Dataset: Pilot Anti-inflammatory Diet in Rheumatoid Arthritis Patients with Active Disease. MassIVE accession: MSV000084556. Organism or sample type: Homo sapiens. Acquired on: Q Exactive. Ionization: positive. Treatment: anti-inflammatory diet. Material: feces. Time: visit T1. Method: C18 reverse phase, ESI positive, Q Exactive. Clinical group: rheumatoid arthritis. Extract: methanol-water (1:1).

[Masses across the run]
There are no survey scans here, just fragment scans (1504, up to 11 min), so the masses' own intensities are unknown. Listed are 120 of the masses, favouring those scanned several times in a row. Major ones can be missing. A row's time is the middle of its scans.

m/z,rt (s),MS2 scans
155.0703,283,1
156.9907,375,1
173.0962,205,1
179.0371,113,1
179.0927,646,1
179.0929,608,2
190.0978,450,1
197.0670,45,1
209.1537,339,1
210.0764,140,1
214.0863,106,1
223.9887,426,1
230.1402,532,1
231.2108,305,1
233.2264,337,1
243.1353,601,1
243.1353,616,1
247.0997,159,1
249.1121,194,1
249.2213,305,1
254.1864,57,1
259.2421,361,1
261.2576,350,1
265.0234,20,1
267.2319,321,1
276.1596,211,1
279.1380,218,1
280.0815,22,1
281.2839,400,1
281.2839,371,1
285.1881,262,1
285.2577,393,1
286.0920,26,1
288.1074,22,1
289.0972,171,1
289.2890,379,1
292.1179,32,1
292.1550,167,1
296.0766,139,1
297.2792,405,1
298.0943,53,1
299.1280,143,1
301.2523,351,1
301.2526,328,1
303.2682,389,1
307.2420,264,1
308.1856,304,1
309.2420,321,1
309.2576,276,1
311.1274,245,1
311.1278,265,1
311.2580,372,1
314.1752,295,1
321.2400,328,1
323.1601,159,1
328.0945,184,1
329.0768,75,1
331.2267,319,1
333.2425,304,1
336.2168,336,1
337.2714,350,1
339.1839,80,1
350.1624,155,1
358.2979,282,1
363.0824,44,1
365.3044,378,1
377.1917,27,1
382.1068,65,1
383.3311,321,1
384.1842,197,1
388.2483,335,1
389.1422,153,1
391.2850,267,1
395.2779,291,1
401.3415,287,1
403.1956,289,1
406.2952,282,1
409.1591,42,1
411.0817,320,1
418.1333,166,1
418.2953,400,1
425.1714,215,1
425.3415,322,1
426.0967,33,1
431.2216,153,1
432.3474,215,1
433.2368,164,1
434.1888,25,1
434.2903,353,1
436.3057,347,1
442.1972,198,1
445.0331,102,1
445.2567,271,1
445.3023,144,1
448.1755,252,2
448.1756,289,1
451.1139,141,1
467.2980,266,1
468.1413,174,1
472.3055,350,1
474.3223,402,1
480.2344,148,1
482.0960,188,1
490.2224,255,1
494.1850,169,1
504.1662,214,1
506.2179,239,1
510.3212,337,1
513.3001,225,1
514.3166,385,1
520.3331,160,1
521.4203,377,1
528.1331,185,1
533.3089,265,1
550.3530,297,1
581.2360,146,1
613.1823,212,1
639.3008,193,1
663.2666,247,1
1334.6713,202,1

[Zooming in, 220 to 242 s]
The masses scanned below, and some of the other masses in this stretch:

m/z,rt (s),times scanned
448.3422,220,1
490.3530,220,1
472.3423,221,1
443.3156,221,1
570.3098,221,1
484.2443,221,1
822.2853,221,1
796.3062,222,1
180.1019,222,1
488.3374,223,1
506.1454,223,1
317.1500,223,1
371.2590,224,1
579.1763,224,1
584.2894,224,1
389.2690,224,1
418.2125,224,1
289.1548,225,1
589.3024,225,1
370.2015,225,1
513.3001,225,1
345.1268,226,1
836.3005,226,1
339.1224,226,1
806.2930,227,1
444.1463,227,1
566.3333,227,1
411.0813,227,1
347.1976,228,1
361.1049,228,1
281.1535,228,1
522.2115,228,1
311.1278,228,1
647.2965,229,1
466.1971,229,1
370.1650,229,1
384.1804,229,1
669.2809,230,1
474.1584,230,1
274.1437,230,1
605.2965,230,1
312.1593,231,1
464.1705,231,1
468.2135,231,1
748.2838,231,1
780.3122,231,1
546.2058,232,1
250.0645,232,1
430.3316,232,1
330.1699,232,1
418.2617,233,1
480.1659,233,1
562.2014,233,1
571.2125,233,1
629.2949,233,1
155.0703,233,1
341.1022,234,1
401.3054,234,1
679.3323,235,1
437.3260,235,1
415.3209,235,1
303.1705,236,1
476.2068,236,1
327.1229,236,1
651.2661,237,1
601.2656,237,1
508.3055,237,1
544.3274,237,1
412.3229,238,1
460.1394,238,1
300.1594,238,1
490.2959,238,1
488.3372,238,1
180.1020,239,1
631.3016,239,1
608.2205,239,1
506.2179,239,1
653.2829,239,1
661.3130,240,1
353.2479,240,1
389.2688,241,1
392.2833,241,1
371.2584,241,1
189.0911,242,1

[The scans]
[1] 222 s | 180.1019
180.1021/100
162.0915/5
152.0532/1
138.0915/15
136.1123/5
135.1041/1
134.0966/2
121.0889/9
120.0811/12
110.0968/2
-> Ion formula C10H14NO2+; adduct and structure open. Possibly formed in the source.
Assigned peaks:
- 110.0968 C7H12N+ (C3H2O2 lost)
- 120.0811 C8H10N+ (C2H4O2 lost)
- 121.0889 C8H11N+•
- 134.0966 C9H12N+ (CH2O2 lost)
- 136.1123 C9H14N+ (CO2 lost)
- 138.0915 C8H12NO+ (C2H2O lost)
- 162.0915 C10H12NO+ (H2O lost)
- 180.1021 C10H14NO2+ (precursor)

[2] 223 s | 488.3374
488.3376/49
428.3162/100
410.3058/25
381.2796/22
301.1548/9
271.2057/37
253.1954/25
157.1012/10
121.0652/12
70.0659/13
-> Ion formula C29H46NO5+; adduct and structure open.
Assigned peaks:
- 70.0659 C4H8N+
- 121.0652 C8H9O+
- 157.1012 C12H13+
- 253.1954 C19H25+
- 271.2057 C19H27O+
- 381.2796 C26H37O2+
- 410.3058 C27H40NO2+ (C2H6O3 lost)
- 428.3162 C27H42NO3+ (C2H4O2 lost)
- 488.3376 C29H46NO5+ (precursor)

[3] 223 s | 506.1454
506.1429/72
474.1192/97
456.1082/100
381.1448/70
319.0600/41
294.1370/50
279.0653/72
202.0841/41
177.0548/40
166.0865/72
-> Losses from the precursor: CH4O to 474.1192. No formula scored well. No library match.

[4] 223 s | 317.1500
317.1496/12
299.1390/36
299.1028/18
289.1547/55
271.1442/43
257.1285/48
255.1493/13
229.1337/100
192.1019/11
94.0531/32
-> Ion C17H21N2O4+, likely [M+H]+ of C17H20N2O4; structure open.
Assigned peaks:
- 94.0531 C5H6N2+•
- 192.1019 C11H14NO2+
- 229.1337 C14H17N2O+ (C3H4O3 lost)
- 255.1493 C16H19N2O+ (CH2O3 lost)
- 257.1285 C15H17N2O2+ (C2H4O2 lost)
- 271.1442 C16H19N2O2+ (CH2O2 lost)
- 289.1547 C16H21N2O3+ (CO lost)
- 299.1390 C17H19N2O3+ (H2O lost)
- 317.1496 C17H21N2O4+ (precursor)
Structure candidates for C17H20N2O4 [M+H]+, most likely first:
- CCC1=C(C)C(=O)NC1=Cc1[nH]c(C=O)c(CCC(=O)O)c1C (in silico) (0.11)
- CCC1=C(C)C(=Cc2[nH]c(C=O)c(CCC(=O)O)c2C)NC1=O (in silico) (0.05)
- other (0.84)

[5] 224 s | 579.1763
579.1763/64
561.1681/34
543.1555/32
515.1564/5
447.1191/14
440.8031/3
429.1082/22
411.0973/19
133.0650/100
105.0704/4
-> Losses from the precursor: H2O to 561.1681, 2 H2O to 543.1555. Formula candidates: C33H27N2O8+ 0.83. Top candidate: [M+H]+ of C33H26N2O8. Assuming C33H27N2O8+: fragments: 561.1681 C33H25N2O7+, 543.1555 C33H23N2O6+, 447.1191 C24H19N2O7+, 429.1082 C24H17N2O6+, 411.0973 C24H15N2O5+, 133.0650 C9H9O+, 105.0704 C8H9+. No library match.

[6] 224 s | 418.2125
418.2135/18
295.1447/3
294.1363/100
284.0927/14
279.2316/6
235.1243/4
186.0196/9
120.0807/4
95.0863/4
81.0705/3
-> Best ion formula, uncertain: C25H28N3O3+. This ion alone may not settle the call.
Assigned peaks:
- 120.0807 C8H10N+
- 294.1363 C18H18N2O2+•
- 418.2135 C25H28N3O3+ (precursor)

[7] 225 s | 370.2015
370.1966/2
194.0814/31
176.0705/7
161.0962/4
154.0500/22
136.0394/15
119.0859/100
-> Ion formula C22H28NO4+; adduct and structure open. Likely class: Benzene and substituted derivatives.
Assigned peaks:
- 119.0859 C9H11+
- 136.0394 C7H6NO2+
- 154.0500 C7H8NO3+
- 176.0705 C10H10NO2+
- 194.0814 C10H12NO3+

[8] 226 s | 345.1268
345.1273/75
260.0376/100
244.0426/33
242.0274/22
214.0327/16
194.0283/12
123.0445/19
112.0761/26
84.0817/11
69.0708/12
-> Best ion formula, uncertain: C18H21N2O3S+. A better scan would help confirm this.
Assigned peaks:
- 69.0708 C5H9+
- 84.0817 C5H10N+
- 112.0761 C6H10NO+
- 123.0445 C7H7O2+
- 194.0283 C9H8NO2S+
- 214.0327 C12H8NOS+
- 242.0274 C13H8NO2S+
- 244.0426 C13H10NO2S+
- 260.0376 C13H10NO3S+ (C5H11N lost)
- 345.1273 C18H21N2O3S+ (precursor)

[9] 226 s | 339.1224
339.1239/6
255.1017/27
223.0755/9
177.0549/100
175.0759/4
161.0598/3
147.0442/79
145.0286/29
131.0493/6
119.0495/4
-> [M+H]+, C20H18O5, COc1cc(C=CC(=O)CC(=O)C=Cc2ccc(O)cc2)ccc1O, Demethoxycurcumin [level 2].
Assigned peaks:
- 119.0495 C8H7O+ (*C=Cc1ccc(O)cc1)
- 131.0493 C9H7O+
- 145.0286 C9H5O2+
- 147.0442 C9H7O2+ coumaroyl acylium
- 161.0598 C10H9O2+ (*CC(=O)C=Cc1ccc(O)cc1)
- 175.0759 C11H11O2+
- 177.0549 C10H9O3+ feruloyl acylium
- 223.0755 C15H11O2+
- 255.1017 C16H15O3+ (C4H4O2 lost)
- 339.1239 C20H19O5+ (precursor)

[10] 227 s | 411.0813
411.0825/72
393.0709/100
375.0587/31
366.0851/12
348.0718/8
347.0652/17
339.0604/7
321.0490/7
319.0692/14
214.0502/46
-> Losses from the precursor: H2O to 393.0709, CH2O2 + H2O to 347.0652. No formula scored well. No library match.

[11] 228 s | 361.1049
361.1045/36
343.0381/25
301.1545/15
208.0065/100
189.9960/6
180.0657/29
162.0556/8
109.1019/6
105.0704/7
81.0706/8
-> Comes out with scan 9, and together they fit one molecule, C20H18O5, as [M+H]+ there and [M+Na]+ here. So this ion is probably C20H18NaO5+.

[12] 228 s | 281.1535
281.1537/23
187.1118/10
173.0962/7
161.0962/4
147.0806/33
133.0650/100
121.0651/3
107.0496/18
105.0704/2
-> Ion formula C19H21O2+; adduct and structure open.
Assigned peaks:
- 107.0496 C7H7O+
- 133.0650 C9H9O+
- 147.0806 C10H11O+
- 161.0962 C11H13O+
- 173.0962 C12H13O+
- 187.1118 C13H15O+ (C6H6O lost)
- 281.1537 C19H21O2+ (precursor)

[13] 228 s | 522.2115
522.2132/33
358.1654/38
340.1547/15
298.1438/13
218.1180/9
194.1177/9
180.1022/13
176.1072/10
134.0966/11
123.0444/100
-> By mass alone: 134.0966 C9H12N+, 123.0444 C7H7O2+. Formula candidates: C29H32NO8+ 0.44; C21H36N3O10S+ 0.14. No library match.

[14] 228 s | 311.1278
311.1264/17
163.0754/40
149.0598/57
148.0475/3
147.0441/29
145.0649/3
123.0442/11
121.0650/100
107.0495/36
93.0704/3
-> Ion formula C19H19O4+; adduct and structure open.
Assigned peaks:
- 107.0495 C7H7O+
- 121.0650 C8H9O+
- 123.0442 C7H7O2+
- 147.0441 C9H7O2+
- 149.0598 C9H9O2+
- 163.0754 C10H11O2+
- 311.1264 C19H19O4+ (precursor)

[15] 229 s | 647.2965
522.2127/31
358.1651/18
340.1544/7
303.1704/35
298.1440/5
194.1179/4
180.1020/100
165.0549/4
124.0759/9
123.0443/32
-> By mass alone: 124.0759 C7H10NO+, 123.0443 C7H7O2+. Formula candidates: C36H43N2O9+ 0.23. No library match.

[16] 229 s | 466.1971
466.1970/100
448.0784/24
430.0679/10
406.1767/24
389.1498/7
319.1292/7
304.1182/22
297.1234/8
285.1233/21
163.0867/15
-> Ion C25H28N3O6+, likely [M+H]+ of C25H27N3O6; structure open.
Assigned peaks:
- 163.0867 C9H11N2O+
- 285.1233 C16H17N2O3+
- 297.1234 C17H17N2O3+
- 304.1182 C16H18NO5+
- 319.1292 C16H19N2O5+
- 389.1498 C23H21N2O4+ (C2H7NO2 lost)
- 406.1767 C23H24N3O4+ (C2H4O2 lost)
- 466.1970 C25H28N3O6+ (precursor)
Structure candidates for C25H27N3O6 [M+H]+, most likely first:
- Uroerythrin, C=CC1=C(C)C(=O)N=C1C=c1[nH]c(=Cc2[nH]c(O)c(C)c2CCC(=O)O)c(CCC(=O)O)c1C (0.21)
- C=CC1=C(C)C(=Cc2[nH]c(C=C3NC(=O)C(C)=C3CCC(=O)O)c(CCC(=O)O)c2C)NC1=O (0.19)
- other (0.60)

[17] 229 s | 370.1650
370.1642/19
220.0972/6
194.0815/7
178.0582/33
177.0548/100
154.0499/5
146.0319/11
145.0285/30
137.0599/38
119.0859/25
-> Ion formula C21H24NO5+; adduct and structure open.
Assigned peaks:
- 119.0859 C9H11+
- 137.0599 C8H9O2+
- 145.0285 C9H5O2+
- 154.0499 C7H8NO3+
- 177.0548 C10H9O3+
- 194.0815 C10H12NO3+
- 220.0972 C12H14NO3+
- 370.1642 C21H24NO5+ (precursor)

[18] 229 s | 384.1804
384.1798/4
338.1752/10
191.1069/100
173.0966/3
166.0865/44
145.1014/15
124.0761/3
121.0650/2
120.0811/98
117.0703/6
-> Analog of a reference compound (CC1(C)CCc2cc(CC(=O)NC(Cc3ccccc3)C(=O)O)ccc2O1); mass difference +15.9949, +O. Ion C22H26NO5+, neutral C22H25NO5. Reads as an extra oxygen (hydroxylated or oxidized form). The formula is firmer than the structure.
Assigned peaks:
- 117.0703 C9H9+
- 120.0811 C8H10N+
- 121.0650 C8H9O+
- 166.0865 C9H12NO2+
- 173.0966 C12H13O+
- 191.1069 C12H15O2+
- 338.1752 C21H24NO3+ (CH2O2 lost)
- 384.1798 C22H26NO5+ (precursor)

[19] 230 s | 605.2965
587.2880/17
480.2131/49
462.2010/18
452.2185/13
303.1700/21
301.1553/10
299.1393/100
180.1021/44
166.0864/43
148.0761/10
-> Ion C33H41N4O7+, likely [M+H]+ of C33H40N4O7; structure open.
Assigned peaks:
- 148.0761 C9H10NO+
- 166.0864 C9H12NO2+
- 180.1021 C10H14NO2+
- 299.1393 C17H19N2O3+
- 301.1553 C17H21N2O3+
- 303.1700 C17H23N2O3+
- 452.2185 C25H30N3O5+
- 480.2131 C26H30N3O6+
- 587.2880 C33H39N4O6+ (H2O lost)

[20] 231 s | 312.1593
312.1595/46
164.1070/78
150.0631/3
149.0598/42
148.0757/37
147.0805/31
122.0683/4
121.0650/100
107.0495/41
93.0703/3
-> Ion formula C19H22NO3+; adduct and structure open.
Assigned peaks:
- 107.0495 C7H7O+
- 121.0650 C8H9O+
- 147.0805 C10H11O+
- 148.0757 C9H10NO+
- 149.0598 C9H9O2+
- 164.1070 C10H14NO+
- 312.1595 C19H22NO3+ (precursor)

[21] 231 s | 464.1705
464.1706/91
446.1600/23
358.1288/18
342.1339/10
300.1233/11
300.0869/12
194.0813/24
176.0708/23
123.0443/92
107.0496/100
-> Ion C26H26NO7+, likely [M+H]+ of C26H25NO7; structure open.
Assigned peaks:
- 107.0496 C7H7O+
- 123.0443 C7H7O2+
- 176.0708 C10H10NO2+
- 194.0813 C10H12NO3+
- 300.0869 C16H14NO5+
- 300.1233 C17H18NO4+
- 342.1339 C19H20NO5+
- 358.1288 C19H20NO6+
- 446.1600 C26H24NO6+ (H2O lost)
- 464.1706 C26H26NO7+ (precursor)

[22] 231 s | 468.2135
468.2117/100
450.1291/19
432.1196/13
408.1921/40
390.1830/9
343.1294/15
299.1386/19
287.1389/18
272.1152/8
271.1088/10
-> Ion C25H30N3O6+, likely [M+H]+ of C25H29N3O6; structure open. Likely class: Tetrapyrroles and derivatives.
Assigned peaks:
- 271.1088 C15H15N2O3+
- 272.1152 C15H16N2O3+•
- 287.1389 C16H19N2O3+
- 343.1294 C18H19N2O5+
- 390.1830 C23H24N3O3+ (C2H6O3 lost)
- 408.1921 C23H26N3O4+ (C2H4O2 lost)
- 468.2117 C25H30N3O6+ (precursor)
Structure candidates for C25H29N3O6 [M+H]+, most likely first:
- CCC1=C(C)C(=Cc2[nH]c(C=C3NC(=O)C(C)=C3CCC(=O)O)c(CCC(=O)O)c2C)NC1=O (in silico) (0.10)
- CCC1=C(C)C(=O)NC1=Cc1[nH]c(C=C2NC(=O)C(C)=C2CCC(=O)O)c(CCC(=O)O)c1C (in silico) (0.03)
- other (0.87)

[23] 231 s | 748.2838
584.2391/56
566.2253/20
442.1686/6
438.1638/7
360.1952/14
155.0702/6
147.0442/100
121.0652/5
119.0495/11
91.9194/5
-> By mass alone: 155.0702 C8H11O3+, 121.0652 C8H9O+. No formula scored well. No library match.

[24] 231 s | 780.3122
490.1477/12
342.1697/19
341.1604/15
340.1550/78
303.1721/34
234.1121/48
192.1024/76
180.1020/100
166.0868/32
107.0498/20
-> By mass alone: 166.0868 C9H12NO2+, 107.0498 C7H7O+. No formula scored well. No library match.

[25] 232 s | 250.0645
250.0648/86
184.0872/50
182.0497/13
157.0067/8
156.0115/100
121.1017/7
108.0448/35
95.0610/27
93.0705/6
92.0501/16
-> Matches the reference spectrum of Sulfapyridine. Formula C11H11N3O2S, ion [M+H]+, structure Nc1ccc(S(=O)(=O)Nc2ccccn2)cc1.
Assigned peaks:
- 92.0501 C6H6N+ (*c1ccc(N)cc1)
- 95.0610 C5H7N2+ (*Nc1ccccn1)
- 108.0448 C6H6NO+
- 156.0115 C6H6NO2S+ (*S(=O)(=O)c1ccc(N)cc1)
- 157.0067 C5H5N2O2S+ (*S(=O)(=O)Nc1ccccn1)
- 184.0872 C11H10N3+ (H2O2S lost)
- 250.0648 C11H12N3O2S+ (precursor)

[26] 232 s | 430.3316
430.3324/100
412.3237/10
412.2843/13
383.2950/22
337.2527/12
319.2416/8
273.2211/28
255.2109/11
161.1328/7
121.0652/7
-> Ion formula C27H44NO3+; adduct and structure open.
Assigned peaks:
- 121.0652 C8H9O+
- 161.1328 C12H17+
- 255.2109 C19H27+
- 273.2211 C19H29O+
- 337.2527 C24H33O+
- 383.2950 C26H39O2+ (CH5NO lost)
- 430.3324 C27H44NO3+ (precursor)

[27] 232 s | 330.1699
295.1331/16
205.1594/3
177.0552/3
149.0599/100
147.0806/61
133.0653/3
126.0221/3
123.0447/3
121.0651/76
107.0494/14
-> Ion formula C19H24NO4+; adduct and structure open.
Assigned peaks:
- 107.0494 C7H7O+
- 121.0651 C8H9O+
- 147.0806 C10H11O+
- 149.0599 C9H9O2+
- 295.1331 C19H19O3+ (H2O + NH3 lost)

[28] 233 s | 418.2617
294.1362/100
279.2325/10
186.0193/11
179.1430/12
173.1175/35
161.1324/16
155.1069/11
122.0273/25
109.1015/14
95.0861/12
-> Ion C21H40NO5S+, likely [M+H]+ of C21H39NO5S; structure open.
Assigned peaks:
- 95.0861 C7H11+
- 109.1015 C8H13+
- 122.0273 C3H8NO2S+
- 155.1069 C9H15O2+
- 161.1324 C12H17+
- 173.1175 C9H17O3+
- 179.1430 C12H19O+
- 279.2325 C18H31O2+

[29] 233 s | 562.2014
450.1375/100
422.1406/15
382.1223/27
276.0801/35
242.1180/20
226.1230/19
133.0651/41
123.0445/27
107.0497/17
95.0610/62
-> By mass alone: 123.0445 C7H7O2+, 107.0497 C7H7O+, 95.0610 C5H7N2+. No formula scored well. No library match.

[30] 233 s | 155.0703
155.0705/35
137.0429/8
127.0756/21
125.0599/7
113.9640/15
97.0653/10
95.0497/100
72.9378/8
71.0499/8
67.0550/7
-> Ion formula C8H11O3+; adduct and structure open.
Assigned peaks:
- 67.0550 C5H7+ (C3H4O3 lost)
- 71.0499 C4H7O+ (C4H4O2 lost)
- 95.0497 C6H7O+ (C2H4O2 lost)
- 97.0653 C6H9O+ (C2H2O2 lost)
- 125.0599 C7H9O2+ (CH2O lost)
- 127.0756 C7H11O2+ (CO lost)
- 155.0705 C8H11O3+ (precursor)

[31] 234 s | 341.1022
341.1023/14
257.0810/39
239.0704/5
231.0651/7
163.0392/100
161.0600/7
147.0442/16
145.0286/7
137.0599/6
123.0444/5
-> Ion C19H17O6+, likely [M+H]+ of C19H16O6; structure open.
Assigned peaks:
- 123.0444 C7H7O2+
- 137.0599 C8H9O2+
- 145.0286 C9H5O2+
- 147.0442 C9H7O2+
- 161.0600 C10H9O2+
- 163.0392 C9H7O3+
- 231.0651 C13H11O4+
- 239.0704 C15H11O3+
- 257.0810 C15H13O4+ (C4H4O2 lost)
- 341.1023 C19H17O6+ (precursor)
Structure candidates for C19H16O6 [M+H]+, most likely first:
- tetrahydroxycurcumin, O=C(C=Cc1ccc(O)c(O)c1)CC(=O)C=Cc1ccc(O)c(O)c1 (0.49)
- O=C(C=Cc1cc(O)ccc1O)CC(=O)C=Cc1cccc(O)c1O (0.05)
- O=C(C=Cc1ccc(O)c(O)c1)CC(=O)C=Cc1cc(O)ccc1O (0.04)
- other (0.42)

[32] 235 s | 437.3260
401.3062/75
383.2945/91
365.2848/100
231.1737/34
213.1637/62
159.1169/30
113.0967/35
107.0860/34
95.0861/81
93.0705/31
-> Ion C26H45O5+, likely [M+H]+ of C26H44O5; structure open.
Assigned peaks:
- 93.0705 C7H9+
- 95.0861 C7H11+
- 107.0860 C8H11+
- 113.0967 C7H13O+
- 159.1169 C12H15+
- 213.1637 C16H21+
- 365.2848 C26H37O+
- 383.2945 C26H39O2+ (3 H2O lost)
- 401.3062 C26H41O3+ (2 H2O lost)

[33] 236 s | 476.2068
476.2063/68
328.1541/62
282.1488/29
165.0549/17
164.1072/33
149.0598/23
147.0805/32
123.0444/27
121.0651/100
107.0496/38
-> Ion formula C28H30NO6+; adduct and structure open.
Assigned peaks:
- 107.0496 C7H7O+
- 121.0651 C8H9O+
- 123.0444 C7H7O2+
- 147.0805 C10H11O+
- 149.0598 C9H9O2+
- 164.1072 C10H14NO+
- 165.0549 C9H9O3+
- 282.1488 C18H20NO2+
- 328.1541 C19H22NO4+
- 476.2063 C28H30NO6+ (precursor)

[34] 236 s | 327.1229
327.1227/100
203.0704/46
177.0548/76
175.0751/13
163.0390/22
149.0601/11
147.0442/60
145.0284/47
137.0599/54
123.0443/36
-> Ion formula C19H19O5+; adduct and structure open. Likely class: Cinnamic acids and derivatives.
Assigned peaks:
- 123.0443 C7H7O2+
- 137.0599 C8H9O2+
- 145.0284 C9H5O2+
- 147.0442 C9H7O2+
- 149.0601 C9H9O2+
- 163.0390 C9H7O3+
- 175.0751 C11H11O2+
- 177.0548 C10H9O3+
- 203.0704 C12H11O3+
- 327.1227 C19H19O5+ (precursor)

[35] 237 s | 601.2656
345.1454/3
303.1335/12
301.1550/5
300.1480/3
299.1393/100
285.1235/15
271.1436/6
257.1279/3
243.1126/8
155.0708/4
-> Ion C33H37N4O7+, likely [M+H]+ of C33H36N4O7; structure open. Likely class: Tetrapyrroles and derivatives.
Assigned peaks:
- 155.0708 C8H11O3+
- 243.1126 C14H15N2O2+
- 285.1235 C16H17N2O3+
- 299.1393 C17H19N2O3+
- 301.1550 C17H21N2O3+

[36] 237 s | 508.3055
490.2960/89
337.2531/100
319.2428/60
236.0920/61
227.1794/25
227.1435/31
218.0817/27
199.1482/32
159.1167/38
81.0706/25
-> Ion formula C31H42NO5+; adduct and structure open.
Assigned peaks:
- 81.0706 C6H9+
- 159.1167 C12H15+
- 199.1482 C15H19+
- 218.0817 C12H12NO3+
- 227.1435 C16H19O+
- 227.1794 C17H23+
- 236.0920 C12H14NO4+
- 319.2428 C24H31+
- 337.2531 C24H33O+
- 490.2960 C31H40NO4+ (H2O lost)

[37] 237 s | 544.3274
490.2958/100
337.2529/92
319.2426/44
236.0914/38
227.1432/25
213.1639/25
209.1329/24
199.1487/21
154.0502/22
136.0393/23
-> Ion C31H46NO7+, likely [M+H]+ of C31H45NO7; structure open.
Assigned peaks:
- 136.0393 C7H6NO2+
- 154.0502 C7H8NO3+
- 199.1487 C15H19+
- 209.1329 C16H17+
- 213.1639 C16H21+
- 227.1432 C16H19O+
- 236.0914 C12H14NO4+
- 319.2426 C24H31+
- 337.2529 C24H33O+
- 490.2958 C31H40NO4+ (3 H2O lost)
Structure candidates for C31H45NO7 [M+H]+, most likely first:
- CC(CCC(=O)Nc1ccc(O)c(C(=O)O)c1)C1CCC2C3C(O)CC4CC(O)CCC4(C)C3CC(O)C12C (in silico) (0.17)
- other (0.83)

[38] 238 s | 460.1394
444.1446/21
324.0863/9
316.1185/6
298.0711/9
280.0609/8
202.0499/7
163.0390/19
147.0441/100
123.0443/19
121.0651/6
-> Best ion formula, uncertain: C26H22NO7+.
Assigned peaks:
- 121.0651 C8H9O+
- 123.0443 C7H7O2+
- 147.0441 C9H7O2+
- 163.0390 C9H7O3+
- 202.0499 C11H8NO3+
- 280.0609 C16H10NO4+
- 298.0711 C16H12NO5+

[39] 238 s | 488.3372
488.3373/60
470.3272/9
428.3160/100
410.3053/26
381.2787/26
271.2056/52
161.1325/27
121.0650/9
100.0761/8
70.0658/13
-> Ion formula C29H46NO5+; adduct and structure open.
Assigned peaks:
- 70.0658 C4H8N+
- 100.0761 C5H10NO+
- 121.0650 C8H9O+
- 161.1325 C12H17+
- 271.2056 C19H27O+
- 381.2787 C26H37O2+
- 410.3053 C27H40NO2+ (C2H6O3 lost)
- 428.3160 C27H42NO3+ (C2H4O2 lost)
- 470.3272 C29H44NO4+ (H2O lost)
- 488.3373 C29H46NO5+ (precursor)

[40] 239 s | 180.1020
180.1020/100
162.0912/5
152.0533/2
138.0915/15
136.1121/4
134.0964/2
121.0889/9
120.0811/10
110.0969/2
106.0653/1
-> Ion formula C10H14NO2+; adduct and structure open.
Assigned peaks:
- 106.0653 C7H8N+ (C3H6O2 lost)
- 110.0969 C7H12N+ (C3H2O2 lost)
- 120.0811 C8H10N+ (C2H4O2 lost)
- 121.0889 C8H11N+•
- 134.0964 C9H12N+ (CH2O2 lost)
- 136.1121 C9H14N+ (CO2 lost)
- 138.0915 C8H12NO+ (C2H2O lost)
- 162.0912 C10H12NO+ (H2O lost)
- 180.1020 C10H14NO2+ (precursor)

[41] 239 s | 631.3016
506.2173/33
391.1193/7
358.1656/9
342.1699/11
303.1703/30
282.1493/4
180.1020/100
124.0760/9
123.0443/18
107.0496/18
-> Best ion formula, uncertain: C36H43N2O8+.
Assigned peaks:
- 107.0496 C7H7O+
- 123.0443 C7H7O2+
- 124.0760 C7H10NO+
- 180.1020 C10H14NO2+
- 282.1493 C18H20NO2+
- 303.1703 C17H23N2O3+
- 342.1699 C20H24NO4+
- 358.1656 C20H24NO5+
- 391.1193 C23H19O6+
- 506.2173 C29H32NO7+

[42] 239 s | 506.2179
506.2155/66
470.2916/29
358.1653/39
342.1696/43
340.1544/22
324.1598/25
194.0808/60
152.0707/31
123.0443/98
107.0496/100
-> By mass alone: 152.0707 C8H10NO2+, 123.0443 C7H7O2+, 107.0496 C7H7O+. No formula scored well. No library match.

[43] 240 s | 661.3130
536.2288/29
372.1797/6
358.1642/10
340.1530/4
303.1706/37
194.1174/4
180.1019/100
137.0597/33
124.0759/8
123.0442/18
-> By mass alone: 124.0759 C7H10NO+, 123.0442 C7H7O2+. No formula scored well. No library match.

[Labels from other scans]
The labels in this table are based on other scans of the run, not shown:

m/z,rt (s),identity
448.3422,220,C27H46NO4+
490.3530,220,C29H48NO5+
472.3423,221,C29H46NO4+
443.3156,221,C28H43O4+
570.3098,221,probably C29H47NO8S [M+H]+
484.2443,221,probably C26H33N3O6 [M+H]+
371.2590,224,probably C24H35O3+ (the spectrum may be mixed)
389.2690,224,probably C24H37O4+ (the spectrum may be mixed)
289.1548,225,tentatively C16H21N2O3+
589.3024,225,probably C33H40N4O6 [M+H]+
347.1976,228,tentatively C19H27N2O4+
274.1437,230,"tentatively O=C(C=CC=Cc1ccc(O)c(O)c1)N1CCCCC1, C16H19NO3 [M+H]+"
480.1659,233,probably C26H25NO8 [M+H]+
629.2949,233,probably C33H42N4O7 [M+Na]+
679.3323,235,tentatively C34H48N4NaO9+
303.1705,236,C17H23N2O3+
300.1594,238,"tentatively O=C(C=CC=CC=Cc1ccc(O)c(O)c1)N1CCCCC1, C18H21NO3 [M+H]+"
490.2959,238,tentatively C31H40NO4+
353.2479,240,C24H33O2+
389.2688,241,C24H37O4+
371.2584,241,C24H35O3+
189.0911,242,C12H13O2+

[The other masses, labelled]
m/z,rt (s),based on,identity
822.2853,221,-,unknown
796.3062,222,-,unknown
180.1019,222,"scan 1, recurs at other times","C10H14NO2+ (perhaps background, or a peak's tail)"
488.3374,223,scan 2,C29H46NO5+
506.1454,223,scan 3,unknown
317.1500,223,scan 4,probably C17H20N2O4 [M+H]+
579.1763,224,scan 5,unknown
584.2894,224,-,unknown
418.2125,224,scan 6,tentatively C25H28N3O3+
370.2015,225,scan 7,C22H28NO4+
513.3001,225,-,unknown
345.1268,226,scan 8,tentatively C18H21N2O3S+
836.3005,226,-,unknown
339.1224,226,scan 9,"putatively Demethoxycurcumin, C20H18O5 [M+H]+"
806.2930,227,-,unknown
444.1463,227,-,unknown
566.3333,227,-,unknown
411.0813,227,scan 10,unknown
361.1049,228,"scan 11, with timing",probably [M+Na]+ of the molecule that gives 339.1224 (putatively Demethoxycurcumin)
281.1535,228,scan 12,C19H21O2+
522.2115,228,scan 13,unknown
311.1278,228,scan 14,C19H19O4+
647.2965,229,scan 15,unknown
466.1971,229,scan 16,probably C25H27N3O6 [M+H]+
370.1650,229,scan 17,C21H24NO5+
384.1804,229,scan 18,C22H26NO5+
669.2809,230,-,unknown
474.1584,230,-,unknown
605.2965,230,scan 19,probably C33H40N4O7 [M+H]+
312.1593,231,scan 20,C19H22NO3+
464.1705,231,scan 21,probably C26H25NO7 [M+H]+
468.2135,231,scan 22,probably C25H29N3O6 [M+H]+
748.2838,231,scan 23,unknown
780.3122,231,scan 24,unknown
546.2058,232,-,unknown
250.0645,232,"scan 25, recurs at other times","putatively Sulfapyridine, C11H11N3O2S [M+H]+, often an added standard (perhaps background, or a peak's tail)"
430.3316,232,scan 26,C27H44NO3+
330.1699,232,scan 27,C19H24NO4+
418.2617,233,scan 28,probably C21H39NO5S [M+H]+
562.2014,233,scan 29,unknown
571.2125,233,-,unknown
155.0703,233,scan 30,C8H11O3+
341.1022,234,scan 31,probably C19H16O6 [M+H]+
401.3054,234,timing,probably [M+H-2H2O]+ of the molecule that gives 437.3260 (C26H44O5)
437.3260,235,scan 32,probably C26H44O5 [M+H]+
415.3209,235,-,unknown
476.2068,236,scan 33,C28H30NO6+
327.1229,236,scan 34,C19H19O5+
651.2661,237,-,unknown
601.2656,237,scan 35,probably C33H36N4O7 [M+H]+
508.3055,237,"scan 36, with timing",probably [M+H-2H2O]+ of the molecule that gives 544.3274 (C31H45NO7)
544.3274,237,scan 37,probably C31H45NO7 [M+H]+
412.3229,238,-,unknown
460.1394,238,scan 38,tentatively C26H22NO7+
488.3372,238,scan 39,C29H46NO5+
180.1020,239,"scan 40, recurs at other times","C10H14NO2+ (perhaps background, or a peak's tail)"
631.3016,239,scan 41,tentatively C36H43N2O8+
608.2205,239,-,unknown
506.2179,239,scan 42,unknown
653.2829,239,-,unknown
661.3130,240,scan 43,unknown
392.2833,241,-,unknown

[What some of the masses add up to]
- At 226 s, 2 masses probably come from one molecule, putatively Demethoxycurcumin (C20H18O5): 339.1224 [M+H]+ and 361.1049 [M+Na]+.
- At 235 s, 2 masses probably come from one molecule, C26H44O5: 437.3260 [M+H]+ and 401.3054 [M+H-2H2O]+.
- At 237 s, 2 masses probably come from one molecule, C31H45NO7: 544.3274 [M+H]+ and 508.3055 [M+H-2H2O]+.